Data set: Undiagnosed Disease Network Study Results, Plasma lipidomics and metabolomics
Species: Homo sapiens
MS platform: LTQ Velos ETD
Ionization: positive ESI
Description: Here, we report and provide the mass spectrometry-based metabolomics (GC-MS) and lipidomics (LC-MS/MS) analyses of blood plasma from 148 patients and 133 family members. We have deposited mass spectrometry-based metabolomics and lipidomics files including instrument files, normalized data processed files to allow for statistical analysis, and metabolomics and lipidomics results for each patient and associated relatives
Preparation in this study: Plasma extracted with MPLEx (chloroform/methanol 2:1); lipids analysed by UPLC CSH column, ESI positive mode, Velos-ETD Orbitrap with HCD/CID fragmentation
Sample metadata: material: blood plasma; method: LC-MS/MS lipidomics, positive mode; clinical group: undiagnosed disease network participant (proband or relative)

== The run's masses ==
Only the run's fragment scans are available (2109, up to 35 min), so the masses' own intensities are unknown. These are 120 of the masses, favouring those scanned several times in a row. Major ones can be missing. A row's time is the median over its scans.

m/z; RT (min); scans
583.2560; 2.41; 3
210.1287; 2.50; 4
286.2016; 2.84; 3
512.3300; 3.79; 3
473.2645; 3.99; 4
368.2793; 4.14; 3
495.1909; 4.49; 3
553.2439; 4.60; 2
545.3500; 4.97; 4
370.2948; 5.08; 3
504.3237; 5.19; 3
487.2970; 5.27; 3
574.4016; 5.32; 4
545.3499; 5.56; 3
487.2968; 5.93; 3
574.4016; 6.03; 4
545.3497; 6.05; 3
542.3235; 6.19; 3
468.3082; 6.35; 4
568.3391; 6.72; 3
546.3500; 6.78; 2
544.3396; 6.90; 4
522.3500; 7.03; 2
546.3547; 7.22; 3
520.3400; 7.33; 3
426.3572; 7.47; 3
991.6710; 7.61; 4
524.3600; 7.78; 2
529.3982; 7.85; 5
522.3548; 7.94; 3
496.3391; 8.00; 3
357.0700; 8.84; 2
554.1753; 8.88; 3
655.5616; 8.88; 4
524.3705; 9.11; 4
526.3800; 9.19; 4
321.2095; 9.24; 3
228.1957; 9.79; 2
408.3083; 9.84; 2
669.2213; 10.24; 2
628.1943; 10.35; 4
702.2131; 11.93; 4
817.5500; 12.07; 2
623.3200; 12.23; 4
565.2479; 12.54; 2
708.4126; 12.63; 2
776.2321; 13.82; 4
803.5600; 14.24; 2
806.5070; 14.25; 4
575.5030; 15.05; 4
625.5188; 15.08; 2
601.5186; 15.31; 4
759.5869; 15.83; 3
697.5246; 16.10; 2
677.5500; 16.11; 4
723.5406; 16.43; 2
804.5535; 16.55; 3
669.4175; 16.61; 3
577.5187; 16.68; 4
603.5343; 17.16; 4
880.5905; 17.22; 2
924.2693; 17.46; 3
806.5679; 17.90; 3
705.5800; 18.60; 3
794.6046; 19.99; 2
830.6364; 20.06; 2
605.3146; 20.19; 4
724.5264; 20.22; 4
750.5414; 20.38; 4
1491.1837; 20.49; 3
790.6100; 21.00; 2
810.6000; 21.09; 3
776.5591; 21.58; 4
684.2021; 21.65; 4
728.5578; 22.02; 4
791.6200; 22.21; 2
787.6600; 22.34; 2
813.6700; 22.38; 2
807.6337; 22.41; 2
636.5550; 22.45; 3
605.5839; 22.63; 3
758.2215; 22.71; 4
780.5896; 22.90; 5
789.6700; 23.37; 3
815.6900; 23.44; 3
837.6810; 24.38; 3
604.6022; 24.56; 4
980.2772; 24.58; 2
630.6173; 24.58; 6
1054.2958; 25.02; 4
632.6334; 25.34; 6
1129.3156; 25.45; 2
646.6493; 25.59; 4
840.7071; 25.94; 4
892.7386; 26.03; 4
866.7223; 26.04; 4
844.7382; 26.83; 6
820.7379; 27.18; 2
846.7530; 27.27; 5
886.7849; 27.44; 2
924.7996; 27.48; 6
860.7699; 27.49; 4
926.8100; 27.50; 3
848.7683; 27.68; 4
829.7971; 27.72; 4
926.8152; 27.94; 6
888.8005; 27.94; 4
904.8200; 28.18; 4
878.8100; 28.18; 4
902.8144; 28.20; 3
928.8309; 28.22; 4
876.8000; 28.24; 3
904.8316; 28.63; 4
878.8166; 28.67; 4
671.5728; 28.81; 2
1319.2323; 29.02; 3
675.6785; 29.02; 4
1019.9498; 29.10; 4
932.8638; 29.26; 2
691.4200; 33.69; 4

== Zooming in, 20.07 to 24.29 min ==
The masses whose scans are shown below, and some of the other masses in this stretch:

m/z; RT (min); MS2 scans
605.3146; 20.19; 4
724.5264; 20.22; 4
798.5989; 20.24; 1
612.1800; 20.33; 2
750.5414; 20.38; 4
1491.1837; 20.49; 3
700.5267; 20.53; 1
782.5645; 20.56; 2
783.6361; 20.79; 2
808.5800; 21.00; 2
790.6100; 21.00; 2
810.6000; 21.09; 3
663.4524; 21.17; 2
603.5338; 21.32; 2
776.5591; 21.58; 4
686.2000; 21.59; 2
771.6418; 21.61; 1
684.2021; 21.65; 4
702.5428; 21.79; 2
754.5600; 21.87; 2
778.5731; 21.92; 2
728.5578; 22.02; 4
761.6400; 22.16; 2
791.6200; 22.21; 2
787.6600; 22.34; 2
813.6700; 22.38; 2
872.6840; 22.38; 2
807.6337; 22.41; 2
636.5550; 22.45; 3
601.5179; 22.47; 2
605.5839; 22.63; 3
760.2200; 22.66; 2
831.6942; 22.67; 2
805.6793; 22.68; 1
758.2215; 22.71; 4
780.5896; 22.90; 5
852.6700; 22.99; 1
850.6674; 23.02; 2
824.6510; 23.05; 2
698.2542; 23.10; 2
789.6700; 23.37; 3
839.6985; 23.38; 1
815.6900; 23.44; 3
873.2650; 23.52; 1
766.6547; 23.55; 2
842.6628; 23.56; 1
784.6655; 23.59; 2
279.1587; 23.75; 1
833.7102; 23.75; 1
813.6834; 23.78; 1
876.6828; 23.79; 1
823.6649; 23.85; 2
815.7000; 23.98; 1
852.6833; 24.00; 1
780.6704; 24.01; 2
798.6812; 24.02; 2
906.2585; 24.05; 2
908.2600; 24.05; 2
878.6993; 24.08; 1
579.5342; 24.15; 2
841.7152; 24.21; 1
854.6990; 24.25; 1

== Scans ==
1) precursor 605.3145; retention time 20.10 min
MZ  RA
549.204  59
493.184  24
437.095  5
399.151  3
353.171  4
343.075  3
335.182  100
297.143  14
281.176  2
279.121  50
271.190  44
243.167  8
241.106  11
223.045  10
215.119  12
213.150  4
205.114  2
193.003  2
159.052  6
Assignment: The ion is C33H51O6P2+. A better scan would help confirm this.

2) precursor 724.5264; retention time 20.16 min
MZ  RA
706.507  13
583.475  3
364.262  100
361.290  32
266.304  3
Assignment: Tentative composition C41H75NO7P+. Likely class: Glycerophospholipids.
Fragment ions: 364.262 C18H39NO4P+; 361.290 C27H37+

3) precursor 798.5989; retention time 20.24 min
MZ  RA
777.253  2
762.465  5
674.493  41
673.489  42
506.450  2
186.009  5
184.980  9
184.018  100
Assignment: Tentative composition C45H85NO8P+. A better scan would help confirm this. Some main peaks are unassigned, so the spectrum may be mixed.

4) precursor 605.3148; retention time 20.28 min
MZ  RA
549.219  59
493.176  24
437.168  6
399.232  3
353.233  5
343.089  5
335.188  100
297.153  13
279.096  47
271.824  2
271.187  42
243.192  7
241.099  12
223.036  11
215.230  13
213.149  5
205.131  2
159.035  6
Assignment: The ion is C33H51O6P2+. A better scan would help confirm this.

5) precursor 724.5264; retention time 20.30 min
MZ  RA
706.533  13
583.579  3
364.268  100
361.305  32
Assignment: Tentative composition C41H75NO7P+. A better scan would help confirm this.

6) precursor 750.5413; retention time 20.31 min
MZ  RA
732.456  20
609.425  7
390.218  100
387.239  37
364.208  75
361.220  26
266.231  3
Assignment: Tentative composition C43H77NO7P+. A better scan would help confirm this.
Fragment ions: 390.218 C22H33NO3P+

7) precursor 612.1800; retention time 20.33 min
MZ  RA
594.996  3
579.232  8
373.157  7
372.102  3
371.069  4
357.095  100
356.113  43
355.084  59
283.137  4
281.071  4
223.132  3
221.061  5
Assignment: Reads as siloxane background ion. A better scan would help confirm this.

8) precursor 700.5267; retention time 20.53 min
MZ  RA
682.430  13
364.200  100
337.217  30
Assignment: A weak lead: PE 34:1, C39H76NO8P, [M+H-H2O]+.
Fragment ions: 337.217 C23H29O2+

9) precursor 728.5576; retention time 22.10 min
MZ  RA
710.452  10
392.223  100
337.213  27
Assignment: The ion is C41H79NO7P+. A better scan would help confirm this.

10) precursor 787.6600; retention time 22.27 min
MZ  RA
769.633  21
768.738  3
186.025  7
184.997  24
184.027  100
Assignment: Tentative composition C45H90N2O6P+. What was isolated is the M+2 isotope of that ion.

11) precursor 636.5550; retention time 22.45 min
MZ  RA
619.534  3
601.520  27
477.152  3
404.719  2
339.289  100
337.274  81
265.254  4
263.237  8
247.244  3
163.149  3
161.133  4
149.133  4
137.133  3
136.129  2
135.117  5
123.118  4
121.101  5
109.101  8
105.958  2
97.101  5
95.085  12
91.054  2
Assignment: The fragments point to diacylglycerol: DG 18:1_18:2, C39H70O5, [M+NH4]+.
Fragment ions: 601.520 C39H69O4+ loss of H2O + NH3; 339.289 C21H39O3+; 337.274 C21H37O3+; 263.237 C18H31O+; 135.117 C10H15+; 121.101 C9H13+; 109.101 C8H13+; 97.101 C7H13+; 95.085 C7H11+

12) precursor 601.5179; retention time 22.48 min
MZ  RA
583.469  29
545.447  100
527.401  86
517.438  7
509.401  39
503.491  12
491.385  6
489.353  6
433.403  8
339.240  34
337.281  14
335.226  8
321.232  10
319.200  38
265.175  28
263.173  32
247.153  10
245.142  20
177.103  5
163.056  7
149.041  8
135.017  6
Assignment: Appears at about the same time as scan 11, and together they fit one molecule, C39H70O5, as [M+NH4]+ there and [M+H-H2O]+ here. So this ion is probably C39H69O4+.

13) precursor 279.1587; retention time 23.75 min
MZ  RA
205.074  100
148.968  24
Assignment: The ion is C16H23O4+. A better scan would help confirm this. Some main peaks are unassigned, so the spectrum may be mixed.

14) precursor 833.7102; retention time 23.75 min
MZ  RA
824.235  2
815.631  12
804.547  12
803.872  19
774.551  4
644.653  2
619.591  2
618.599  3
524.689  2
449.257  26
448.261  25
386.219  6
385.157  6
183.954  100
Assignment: Tentative composition C47H98N2O7P+. A better scan would help confirm this.

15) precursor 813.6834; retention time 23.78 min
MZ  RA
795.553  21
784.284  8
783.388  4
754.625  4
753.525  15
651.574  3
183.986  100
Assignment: Tentative composition C47H94N2O6P+. A better scan would help confirm this.

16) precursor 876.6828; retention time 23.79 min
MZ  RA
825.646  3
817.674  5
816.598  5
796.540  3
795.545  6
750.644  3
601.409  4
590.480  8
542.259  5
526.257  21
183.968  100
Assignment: Tentative composition C52H95NO7P+. A better scan would help confirm this. Some main peaks are unassigned, so the spectrum may be mixed.

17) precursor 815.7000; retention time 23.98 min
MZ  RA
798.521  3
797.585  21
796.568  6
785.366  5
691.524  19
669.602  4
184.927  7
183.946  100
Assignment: The ion is C47H96N2O6P+. A better scan would help confirm this. Some main peaks are unassigned, so the spectrum may be mixed.

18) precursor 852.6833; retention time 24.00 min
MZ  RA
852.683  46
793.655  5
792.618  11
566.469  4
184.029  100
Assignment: Tentative composition C50H95NO7P+. Likely class: Glycerophospholipids. A better scan would help confirm this.
Fragment ions: 852.683 C50H95NO7P+ (precursor); 184.029 C8H9O3P+•

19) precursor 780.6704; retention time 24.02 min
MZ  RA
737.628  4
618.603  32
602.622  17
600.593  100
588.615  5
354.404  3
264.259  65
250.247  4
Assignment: Ion C47H90NO7+, likely [M+H-H2O]+ of C47H91NO8; structure open. Likely class: Sphingolipids. A better scan would help confirm this.
Fragment ions: 602.622 C41H80NO+ loss of C6H10O6; 600.593 C37H78NO4+ loss of C10H12O3

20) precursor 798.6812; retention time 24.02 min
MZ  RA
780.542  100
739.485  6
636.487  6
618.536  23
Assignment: The ion is C47H92NO8+. A better scan would help confirm this. Some main peaks are unassigned, so the spectrum may be mixed.

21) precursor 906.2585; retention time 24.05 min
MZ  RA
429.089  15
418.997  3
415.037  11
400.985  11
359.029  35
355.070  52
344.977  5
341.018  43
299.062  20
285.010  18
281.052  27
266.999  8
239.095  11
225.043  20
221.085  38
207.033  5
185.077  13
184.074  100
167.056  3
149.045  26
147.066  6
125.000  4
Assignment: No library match. Formula: undetermined. Small ions: 149.045 C5H9O5+, 147.066 C6H11O4+.

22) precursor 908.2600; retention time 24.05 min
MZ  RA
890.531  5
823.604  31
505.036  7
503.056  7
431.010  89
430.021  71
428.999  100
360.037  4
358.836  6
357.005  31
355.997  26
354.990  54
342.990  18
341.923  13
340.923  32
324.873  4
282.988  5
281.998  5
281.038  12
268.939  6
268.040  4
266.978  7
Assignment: Reads as siloxane background ion. A better scan would help confirm this.

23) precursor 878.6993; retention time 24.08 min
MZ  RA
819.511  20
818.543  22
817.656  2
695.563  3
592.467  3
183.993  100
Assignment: Tentative composition C52H97NO7P+. A better scan would help confirm this.
Fragment ions: 183.993 C7H5O4P+•

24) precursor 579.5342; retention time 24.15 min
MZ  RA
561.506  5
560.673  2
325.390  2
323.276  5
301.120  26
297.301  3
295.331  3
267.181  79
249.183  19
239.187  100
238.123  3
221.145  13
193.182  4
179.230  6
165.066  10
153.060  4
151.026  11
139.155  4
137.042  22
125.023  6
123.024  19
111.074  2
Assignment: The ion is C37H71O4+. A better scan would help confirm this. Some main peaks are unassigned, so the spectrum may be mixed.

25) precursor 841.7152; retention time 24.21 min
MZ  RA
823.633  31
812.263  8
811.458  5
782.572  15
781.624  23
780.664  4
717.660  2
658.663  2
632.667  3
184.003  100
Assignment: The ion is C49H98N2O6P+. A better scan would help confirm this.

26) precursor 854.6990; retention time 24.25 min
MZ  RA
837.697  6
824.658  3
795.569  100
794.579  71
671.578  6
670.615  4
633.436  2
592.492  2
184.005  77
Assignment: Tentative composition C50H97NO7P+. A better scan would help confirm this. Some main peaks are unassigned, so the spectrum may be mixed.

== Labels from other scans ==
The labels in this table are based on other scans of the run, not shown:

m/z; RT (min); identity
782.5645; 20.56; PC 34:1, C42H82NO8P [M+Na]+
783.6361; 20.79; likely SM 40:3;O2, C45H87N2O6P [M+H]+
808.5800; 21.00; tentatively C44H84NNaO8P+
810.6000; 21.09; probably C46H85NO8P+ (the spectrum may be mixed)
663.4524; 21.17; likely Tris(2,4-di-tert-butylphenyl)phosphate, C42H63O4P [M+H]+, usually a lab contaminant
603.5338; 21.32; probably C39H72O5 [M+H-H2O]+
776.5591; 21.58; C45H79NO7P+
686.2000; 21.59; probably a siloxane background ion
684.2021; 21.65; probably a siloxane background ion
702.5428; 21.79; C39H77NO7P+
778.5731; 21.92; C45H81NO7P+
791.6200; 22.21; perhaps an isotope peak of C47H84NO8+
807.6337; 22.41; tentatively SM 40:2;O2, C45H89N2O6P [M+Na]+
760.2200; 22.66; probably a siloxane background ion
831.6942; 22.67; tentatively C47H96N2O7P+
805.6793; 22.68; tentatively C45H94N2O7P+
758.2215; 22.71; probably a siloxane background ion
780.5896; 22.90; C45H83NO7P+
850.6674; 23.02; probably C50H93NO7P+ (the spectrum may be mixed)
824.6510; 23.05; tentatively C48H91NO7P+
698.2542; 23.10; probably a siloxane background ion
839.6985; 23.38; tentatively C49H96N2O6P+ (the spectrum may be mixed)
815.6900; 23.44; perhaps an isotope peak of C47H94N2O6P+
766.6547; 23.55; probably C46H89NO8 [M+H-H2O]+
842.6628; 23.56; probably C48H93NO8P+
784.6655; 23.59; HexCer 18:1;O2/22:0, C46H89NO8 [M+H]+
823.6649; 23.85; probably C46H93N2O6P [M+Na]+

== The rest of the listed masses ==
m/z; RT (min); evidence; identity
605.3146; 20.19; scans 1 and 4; probably C33H51O6P2+
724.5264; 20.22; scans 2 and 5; tentatively C41H75NO7P+
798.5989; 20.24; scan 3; tentatively C45H85NO8P+ (the spectrum may be mixed)
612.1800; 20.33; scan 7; probably a siloxane background ion
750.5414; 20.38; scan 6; tentatively C43H77NO7P+
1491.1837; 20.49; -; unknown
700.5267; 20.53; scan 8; tentatively PE 34:1, C39H76NO8P [M+H-H2O]+
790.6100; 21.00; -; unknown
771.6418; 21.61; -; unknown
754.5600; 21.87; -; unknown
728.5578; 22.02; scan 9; probably C41H79NO7P+
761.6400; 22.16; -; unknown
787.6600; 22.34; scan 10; perhaps an isotope peak of C45H90N2O6P+
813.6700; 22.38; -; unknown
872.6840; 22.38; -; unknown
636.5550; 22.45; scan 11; DG 18:1_18:2, C39H70O5 [M+NH4]+
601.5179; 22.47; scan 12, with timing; probably [M+H-H2O]+ of the molecule that gives 636.5550 (DG 18:1_18:2)
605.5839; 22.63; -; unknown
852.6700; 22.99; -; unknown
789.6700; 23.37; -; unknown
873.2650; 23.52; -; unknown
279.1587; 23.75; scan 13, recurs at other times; probably C16H23O4+ (the spectrum may be mixed) (perhaps background, or a peak's tail)
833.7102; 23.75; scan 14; tentatively C47H98N2O7P+
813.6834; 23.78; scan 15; tentatively C47H94N2O6P+
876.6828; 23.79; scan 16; tentatively C52H95NO7P+ (the spectrum may be mixed)
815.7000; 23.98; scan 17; probably C47H96N2O6P+ (the spectrum may be mixed)
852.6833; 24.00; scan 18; tentatively C50H95NO7P+
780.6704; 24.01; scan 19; probably C47H91NO8 [M+H-H2O]+
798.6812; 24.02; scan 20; probably C47H92NO8+ (the spectrum may be mixed)
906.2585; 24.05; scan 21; unknown
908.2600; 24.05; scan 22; probably a siloxane background ion
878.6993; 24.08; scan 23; tentatively C52H97NO7P+
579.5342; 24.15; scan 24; probably C37H71O4+ (the spectrum may be mixed)
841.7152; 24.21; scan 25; probably C49H98N2O6P+
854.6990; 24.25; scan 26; tentatively C50H97NO7P+ (the spectrum may be mixed)

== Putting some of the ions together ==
- At 22.45 min, 2 masses probably come from one molecule, DG 18:1_18:2 (C39H70O5): 636.5550 [M+NH4]+ and 601.5179 [M+H-H2O]+.